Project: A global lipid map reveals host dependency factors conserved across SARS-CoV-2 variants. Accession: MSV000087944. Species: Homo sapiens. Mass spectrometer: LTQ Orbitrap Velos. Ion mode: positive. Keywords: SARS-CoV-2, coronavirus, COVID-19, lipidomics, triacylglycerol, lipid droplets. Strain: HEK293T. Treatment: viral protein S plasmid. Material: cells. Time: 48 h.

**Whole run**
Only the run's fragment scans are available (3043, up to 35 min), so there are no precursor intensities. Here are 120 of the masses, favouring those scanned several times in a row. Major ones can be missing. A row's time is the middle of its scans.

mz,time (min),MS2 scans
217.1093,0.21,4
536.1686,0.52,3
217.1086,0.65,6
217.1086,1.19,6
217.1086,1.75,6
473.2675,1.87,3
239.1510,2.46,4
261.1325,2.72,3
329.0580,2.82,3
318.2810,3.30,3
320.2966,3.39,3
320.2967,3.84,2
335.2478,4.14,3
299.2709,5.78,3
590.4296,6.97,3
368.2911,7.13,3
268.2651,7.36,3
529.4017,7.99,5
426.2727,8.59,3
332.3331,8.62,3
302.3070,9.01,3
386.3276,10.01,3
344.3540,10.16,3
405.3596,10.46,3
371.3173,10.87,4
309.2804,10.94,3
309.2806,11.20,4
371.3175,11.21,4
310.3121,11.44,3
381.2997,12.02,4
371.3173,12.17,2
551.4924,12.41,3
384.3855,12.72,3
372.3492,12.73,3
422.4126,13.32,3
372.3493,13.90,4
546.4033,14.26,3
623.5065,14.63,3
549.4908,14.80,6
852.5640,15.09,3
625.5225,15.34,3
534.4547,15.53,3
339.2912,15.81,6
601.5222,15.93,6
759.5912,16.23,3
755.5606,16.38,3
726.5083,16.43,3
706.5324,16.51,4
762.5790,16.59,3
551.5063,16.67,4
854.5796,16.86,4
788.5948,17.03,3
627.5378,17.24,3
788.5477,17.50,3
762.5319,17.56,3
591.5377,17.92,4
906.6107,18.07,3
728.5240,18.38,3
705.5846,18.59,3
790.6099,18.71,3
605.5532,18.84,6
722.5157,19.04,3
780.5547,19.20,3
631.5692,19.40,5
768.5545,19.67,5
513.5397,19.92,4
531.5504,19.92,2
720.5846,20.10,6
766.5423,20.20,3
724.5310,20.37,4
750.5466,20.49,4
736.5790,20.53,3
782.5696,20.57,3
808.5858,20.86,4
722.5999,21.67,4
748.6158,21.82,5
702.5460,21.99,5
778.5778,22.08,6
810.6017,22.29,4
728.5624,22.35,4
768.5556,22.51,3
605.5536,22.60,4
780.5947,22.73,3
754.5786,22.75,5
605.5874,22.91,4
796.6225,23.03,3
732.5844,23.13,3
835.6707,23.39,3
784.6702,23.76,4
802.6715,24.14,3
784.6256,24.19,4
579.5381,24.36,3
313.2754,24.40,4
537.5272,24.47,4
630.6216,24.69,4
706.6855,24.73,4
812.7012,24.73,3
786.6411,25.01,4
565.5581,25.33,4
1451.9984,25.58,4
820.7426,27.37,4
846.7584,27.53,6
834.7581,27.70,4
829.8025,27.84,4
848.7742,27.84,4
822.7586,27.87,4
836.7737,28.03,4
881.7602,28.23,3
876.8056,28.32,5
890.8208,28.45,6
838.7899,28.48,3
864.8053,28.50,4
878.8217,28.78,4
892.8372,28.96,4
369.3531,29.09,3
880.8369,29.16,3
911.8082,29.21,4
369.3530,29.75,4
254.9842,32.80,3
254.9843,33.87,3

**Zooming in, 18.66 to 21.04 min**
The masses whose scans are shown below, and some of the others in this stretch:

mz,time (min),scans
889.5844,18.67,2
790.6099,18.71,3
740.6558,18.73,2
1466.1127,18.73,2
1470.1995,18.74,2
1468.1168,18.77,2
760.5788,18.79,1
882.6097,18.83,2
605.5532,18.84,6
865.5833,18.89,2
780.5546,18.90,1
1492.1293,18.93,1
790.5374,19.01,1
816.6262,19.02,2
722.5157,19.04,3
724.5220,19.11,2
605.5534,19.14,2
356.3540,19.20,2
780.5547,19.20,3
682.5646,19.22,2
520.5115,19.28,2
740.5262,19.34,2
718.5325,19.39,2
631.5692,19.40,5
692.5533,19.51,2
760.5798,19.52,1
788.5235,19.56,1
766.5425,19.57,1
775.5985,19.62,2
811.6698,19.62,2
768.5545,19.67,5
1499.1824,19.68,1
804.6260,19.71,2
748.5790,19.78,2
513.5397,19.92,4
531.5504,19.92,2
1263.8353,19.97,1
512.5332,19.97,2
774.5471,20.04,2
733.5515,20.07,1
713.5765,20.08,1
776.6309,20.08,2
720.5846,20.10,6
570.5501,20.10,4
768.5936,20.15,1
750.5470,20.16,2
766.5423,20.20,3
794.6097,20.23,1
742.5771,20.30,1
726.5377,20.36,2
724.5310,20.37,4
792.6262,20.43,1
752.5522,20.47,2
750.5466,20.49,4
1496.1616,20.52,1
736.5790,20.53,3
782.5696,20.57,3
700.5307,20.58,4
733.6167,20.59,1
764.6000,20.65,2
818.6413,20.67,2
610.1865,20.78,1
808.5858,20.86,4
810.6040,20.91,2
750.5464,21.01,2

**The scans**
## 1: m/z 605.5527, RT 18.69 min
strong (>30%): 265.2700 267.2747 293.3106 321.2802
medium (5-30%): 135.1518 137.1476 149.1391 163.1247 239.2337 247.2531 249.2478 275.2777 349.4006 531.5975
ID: Ion formula probably C39H73O4+. Much of the strong signal is not assigned to this ion.

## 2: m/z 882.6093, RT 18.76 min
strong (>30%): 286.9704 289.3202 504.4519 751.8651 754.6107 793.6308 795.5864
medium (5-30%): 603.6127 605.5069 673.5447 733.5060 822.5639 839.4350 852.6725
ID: Ion formula probably C45H89NO13P+. This ion alone may not settle the call.

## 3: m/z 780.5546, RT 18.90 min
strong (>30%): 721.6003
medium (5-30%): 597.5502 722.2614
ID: Ion formula probably C42H80NNaO8P+. Much of the strong signal is not assigned to this ion.

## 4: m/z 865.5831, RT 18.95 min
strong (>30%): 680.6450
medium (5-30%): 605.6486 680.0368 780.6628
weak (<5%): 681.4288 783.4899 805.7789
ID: Ion formula probably C45H86O13P+. This ion alone may not settle the call. Much of the strong signal is not assigned to this ion.

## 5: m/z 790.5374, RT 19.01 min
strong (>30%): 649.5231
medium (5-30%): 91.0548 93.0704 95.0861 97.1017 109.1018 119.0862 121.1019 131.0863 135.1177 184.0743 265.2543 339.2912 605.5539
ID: Low-mass fragments fit 135.1177 C10H15+, 131.0863 C10H11+, 121.1019 C9H13+, 119.0862 C9H11+, 109.1018 C8H13+, 97.1017 C7H13+, 95.0861 C7H11+, 93.0704 C7H9+, 91.0548 C7H7+.

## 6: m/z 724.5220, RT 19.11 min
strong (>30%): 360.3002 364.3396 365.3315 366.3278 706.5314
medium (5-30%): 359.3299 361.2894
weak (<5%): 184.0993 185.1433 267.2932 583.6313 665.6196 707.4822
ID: Ion formula probably C41H73NO7P+. The selected precursor is its M+2 isotope peak.

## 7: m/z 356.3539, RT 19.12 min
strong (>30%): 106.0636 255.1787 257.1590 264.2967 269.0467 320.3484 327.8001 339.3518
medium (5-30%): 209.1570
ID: Ion C22H46NO2+, likely [M+H]+ of C22H45NO2; structure open.

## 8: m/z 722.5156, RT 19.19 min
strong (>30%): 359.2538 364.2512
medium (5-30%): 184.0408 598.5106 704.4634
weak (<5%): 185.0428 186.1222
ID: Ion C41H73NO7P+, likely [M+H]+ of C41H72NO7P; structure open. Estimated probability 0.75. Likely class: Glycerophospholipids.
Peaks:
m/z 364.2512 C21H34NO4+
m/z 184.0408 C11H6NO2+

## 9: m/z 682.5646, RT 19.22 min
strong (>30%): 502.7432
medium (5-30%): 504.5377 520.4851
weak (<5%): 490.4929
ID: Likely inorganic or metal-containing ion. This scan alone may not settle the call. Estimated probability 0.78.

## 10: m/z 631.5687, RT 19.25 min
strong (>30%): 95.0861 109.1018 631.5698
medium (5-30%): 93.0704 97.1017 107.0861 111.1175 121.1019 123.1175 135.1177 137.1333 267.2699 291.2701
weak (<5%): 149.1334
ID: Composition C41H75O4+; not identified further. Estimated probability 0.99. Likely class: Glycerolipids.
Peaks:
m/z 631.5698 precursor
m/z 291.2701 C20H35O+
m/z 267.2699 C18H35O+
m/z 149.1334 C11H17+
m/z 137.1333 C10H17+
m/z 135.1177 C10H15+
m/z 123.1175 C9H15+
m/z 121.1019 C9H13+
m/z 111.1175 C8H15+
m/z 109.1018 C8H13+
m/z 107.0861 C8H11+
m/z 97.1017 C7H13+
m/z 95.0861 C7H11+
m/z 93.0704 C7H9+

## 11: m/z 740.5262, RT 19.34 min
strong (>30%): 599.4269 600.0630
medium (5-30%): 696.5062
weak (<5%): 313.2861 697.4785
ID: Composition C41H75NO8P+; not identified further. This scan alone may not settle the call. Much of the strong signal is not assigned to this ion.

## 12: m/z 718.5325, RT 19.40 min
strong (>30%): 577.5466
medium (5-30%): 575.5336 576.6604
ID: Ion formula probably C39H75NO8P+. The selected precursor is its M+2 isotope peak. Estimated probability 0.58.

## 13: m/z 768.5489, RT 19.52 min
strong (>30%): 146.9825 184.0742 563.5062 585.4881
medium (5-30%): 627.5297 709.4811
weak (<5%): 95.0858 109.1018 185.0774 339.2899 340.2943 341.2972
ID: Ion formula probably C43H77NO8P+. The selected precursor is its M+2 isotope peak.

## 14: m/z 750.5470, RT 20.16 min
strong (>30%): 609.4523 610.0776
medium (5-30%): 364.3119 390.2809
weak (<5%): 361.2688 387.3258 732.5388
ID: Composition C43H77NO7P+; not identified further. This scan alone may not settle the call. Much of the strong signal is not assigned to this ion.

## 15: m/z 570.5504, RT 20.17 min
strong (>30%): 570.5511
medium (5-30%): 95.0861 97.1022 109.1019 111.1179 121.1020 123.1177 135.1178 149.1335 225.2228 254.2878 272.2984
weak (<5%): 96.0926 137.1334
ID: Low-mass fragments fit 149.1335 C11H17+, 137.1334 C10H17+, 135.1178 C10H15+, 123.1177 C9H15+, 121.1020 C9H13+, 111.1179 C8H15+, 109.1019 C8H13+, 97.1022 C7H13+, 95.0861 C7H11+.

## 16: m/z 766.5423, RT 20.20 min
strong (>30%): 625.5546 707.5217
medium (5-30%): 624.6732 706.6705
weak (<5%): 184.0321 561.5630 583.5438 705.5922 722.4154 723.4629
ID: Ion formula probably C43H77NO8P+. This scan alone may not settle the call.

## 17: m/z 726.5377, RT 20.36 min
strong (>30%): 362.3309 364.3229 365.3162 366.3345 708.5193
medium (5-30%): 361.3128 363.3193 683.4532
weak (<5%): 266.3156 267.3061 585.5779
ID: Ion formula probably C41H75NO7P+. The selected precursor is its M+2 isotope peak.

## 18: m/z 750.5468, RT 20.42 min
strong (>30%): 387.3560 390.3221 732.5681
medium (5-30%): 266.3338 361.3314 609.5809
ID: Ion formula probably C43H77NO7P+. This scan alone may not settle the call.

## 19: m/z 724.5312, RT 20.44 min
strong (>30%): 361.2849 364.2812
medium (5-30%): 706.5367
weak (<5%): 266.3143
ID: Ion formula probably C41H75NO7P+. This scan alone may not settle the call.

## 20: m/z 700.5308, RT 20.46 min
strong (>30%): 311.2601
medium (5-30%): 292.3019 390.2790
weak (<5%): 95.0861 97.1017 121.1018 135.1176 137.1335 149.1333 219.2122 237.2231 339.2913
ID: Likely the lipid PE O-34:3 (C39H74NO7P, [M+H]+). Estimated probability 0.88.
Peaks:
m/z 390.2790 C20H41NO4P+
m/z 339.2913 C21H39O3+
m/z 311.2601 C19H35O3+
m/z 292.3019 C20H38N+
m/z 95.0861 C7H11+

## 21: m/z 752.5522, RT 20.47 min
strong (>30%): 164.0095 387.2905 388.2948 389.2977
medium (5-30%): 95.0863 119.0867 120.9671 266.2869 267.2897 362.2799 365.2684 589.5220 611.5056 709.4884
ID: Low-mass fragments fit 119.0867 C9H11+, 95.0863 C7H11+.

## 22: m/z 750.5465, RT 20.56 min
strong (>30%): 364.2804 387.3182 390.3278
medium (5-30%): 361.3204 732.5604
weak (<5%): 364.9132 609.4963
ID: Ion formula probably C43H77NO7P+.

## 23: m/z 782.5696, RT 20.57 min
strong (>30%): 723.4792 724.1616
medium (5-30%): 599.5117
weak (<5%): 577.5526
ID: Composition C42H82NNaO8P+; not identified further. This scan alone may not settle the call.

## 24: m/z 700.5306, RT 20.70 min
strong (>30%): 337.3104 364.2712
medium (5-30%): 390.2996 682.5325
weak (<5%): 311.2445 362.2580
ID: Composition C39H75NO7P+; not identified further. This scan alone may not settle the call.

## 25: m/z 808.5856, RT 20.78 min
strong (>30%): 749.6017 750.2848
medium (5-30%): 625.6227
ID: Composition C44H84NNaO8P+; not identified further. This scan alone may not settle the call. Much of the strong signal is not assigned to this ion.

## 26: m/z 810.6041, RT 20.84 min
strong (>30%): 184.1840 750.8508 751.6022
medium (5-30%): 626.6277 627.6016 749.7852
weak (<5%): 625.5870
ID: Composition C46H85NO8P+; not identified further. This scan alone may not settle the call. Much of the strong signal is not assigned to this ion.

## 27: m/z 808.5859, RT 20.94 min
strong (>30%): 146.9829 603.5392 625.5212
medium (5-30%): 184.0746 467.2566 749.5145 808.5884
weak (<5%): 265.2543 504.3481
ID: Ion C44H84NNaO8P+, likely [M+Na]+ of C44H84NO8P; structure open. Estimated probability 0.70.
Peaks:
m/z 808.5884 precursor
m/z 749.5145 C41H75NaO8P+ (C3H9N lost)
m/z 603.5392 C39H71O4+
m/z 467.2566 C23H41NaO6P+
m/z 265.2543 C18H33O+
m/z 146.9829 C2H5NaO4P+

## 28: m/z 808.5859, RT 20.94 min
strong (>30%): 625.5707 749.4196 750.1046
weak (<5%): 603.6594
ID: Ion formula probably C44H84NNaO8P+. This scan alone may not settle the call. Much of the strong signal is not assigned to this ion.

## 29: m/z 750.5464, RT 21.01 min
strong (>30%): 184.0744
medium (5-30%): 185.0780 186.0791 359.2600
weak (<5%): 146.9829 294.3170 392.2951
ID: Ion formula probably C43H77NO7P+. Estimated probability 0.82. Likely class: Glycerophospholipids.
Peaks:
m/z 392.2951 C20H43NO4P+
m/z 359.2600 C23H35O3+
m/z 184.0744 C5H15NO4P+

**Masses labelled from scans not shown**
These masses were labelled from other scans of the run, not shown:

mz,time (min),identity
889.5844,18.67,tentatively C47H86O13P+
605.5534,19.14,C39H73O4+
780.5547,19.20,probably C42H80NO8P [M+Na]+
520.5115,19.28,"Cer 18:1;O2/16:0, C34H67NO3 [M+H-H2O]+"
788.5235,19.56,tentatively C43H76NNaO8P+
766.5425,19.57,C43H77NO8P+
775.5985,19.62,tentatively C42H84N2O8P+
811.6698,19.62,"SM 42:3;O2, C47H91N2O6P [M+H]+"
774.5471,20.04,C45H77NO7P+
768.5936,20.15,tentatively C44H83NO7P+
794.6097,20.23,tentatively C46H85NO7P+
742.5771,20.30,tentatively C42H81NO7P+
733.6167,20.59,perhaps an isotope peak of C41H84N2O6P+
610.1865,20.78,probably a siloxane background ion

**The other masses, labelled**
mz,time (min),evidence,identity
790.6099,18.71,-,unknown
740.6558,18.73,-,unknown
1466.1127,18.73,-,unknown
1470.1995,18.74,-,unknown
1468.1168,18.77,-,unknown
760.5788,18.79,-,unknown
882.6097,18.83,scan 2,tentatively C45H89NO13P+
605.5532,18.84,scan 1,tentatively C39H73O4+ (the spectrum may be mixed)
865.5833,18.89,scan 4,tentatively C45H86O13P+ (the spectrum may be mixed)
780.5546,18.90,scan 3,tentatively C42H80NNaO8P+ (the spectrum may be mixed)
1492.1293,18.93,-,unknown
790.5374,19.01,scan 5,unknown
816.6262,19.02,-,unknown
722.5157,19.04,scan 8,probably C41H72NO7P [M+H]+
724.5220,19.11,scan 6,perhaps an isotope peak of C41H73NO7P+
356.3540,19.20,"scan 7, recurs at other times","probably C22H45NO2 [M+H]+ (perhaps background, or a peak's tail)"
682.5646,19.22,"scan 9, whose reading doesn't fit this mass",unknown
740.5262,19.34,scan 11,probably C41H75NO8P+ (the spectrum may be mixed)
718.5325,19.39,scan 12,perhaps an isotope peak of C39H75NO8P+
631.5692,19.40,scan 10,C41H75O4+
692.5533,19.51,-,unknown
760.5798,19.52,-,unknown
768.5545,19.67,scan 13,perhaps an isotope peak of C43H77NO8P+
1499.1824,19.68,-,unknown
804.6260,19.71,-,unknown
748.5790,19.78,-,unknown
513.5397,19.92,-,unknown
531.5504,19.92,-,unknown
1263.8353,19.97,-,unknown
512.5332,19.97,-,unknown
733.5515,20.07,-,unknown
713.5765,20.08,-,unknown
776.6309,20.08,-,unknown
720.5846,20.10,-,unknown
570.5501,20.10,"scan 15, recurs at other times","unknown (perhaps background, or a peak's tail)"
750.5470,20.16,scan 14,probably C43H77NO7P+ (the spectrum may be mixed)
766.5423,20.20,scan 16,tentatively C43H77NO8P+
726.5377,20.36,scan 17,perhaps an isotope peak of C41H75NO7P+
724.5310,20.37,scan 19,tentatively C41H75NO7P+
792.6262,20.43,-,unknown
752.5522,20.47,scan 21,unknown
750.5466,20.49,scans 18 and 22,tentatively C43H77NO7P+
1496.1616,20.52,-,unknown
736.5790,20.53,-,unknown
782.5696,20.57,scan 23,probably C42H82NNaO8P+
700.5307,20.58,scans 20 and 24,"likely PE O-34:3, C39H74NO7P [M+H]+"
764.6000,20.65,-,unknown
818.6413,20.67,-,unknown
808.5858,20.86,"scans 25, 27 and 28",probably C44H84NO8P [M+Na]+
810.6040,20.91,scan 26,probably C46H85NO8P+ (the spectrum may be mixed)
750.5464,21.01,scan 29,tentatively C43H77NO7P+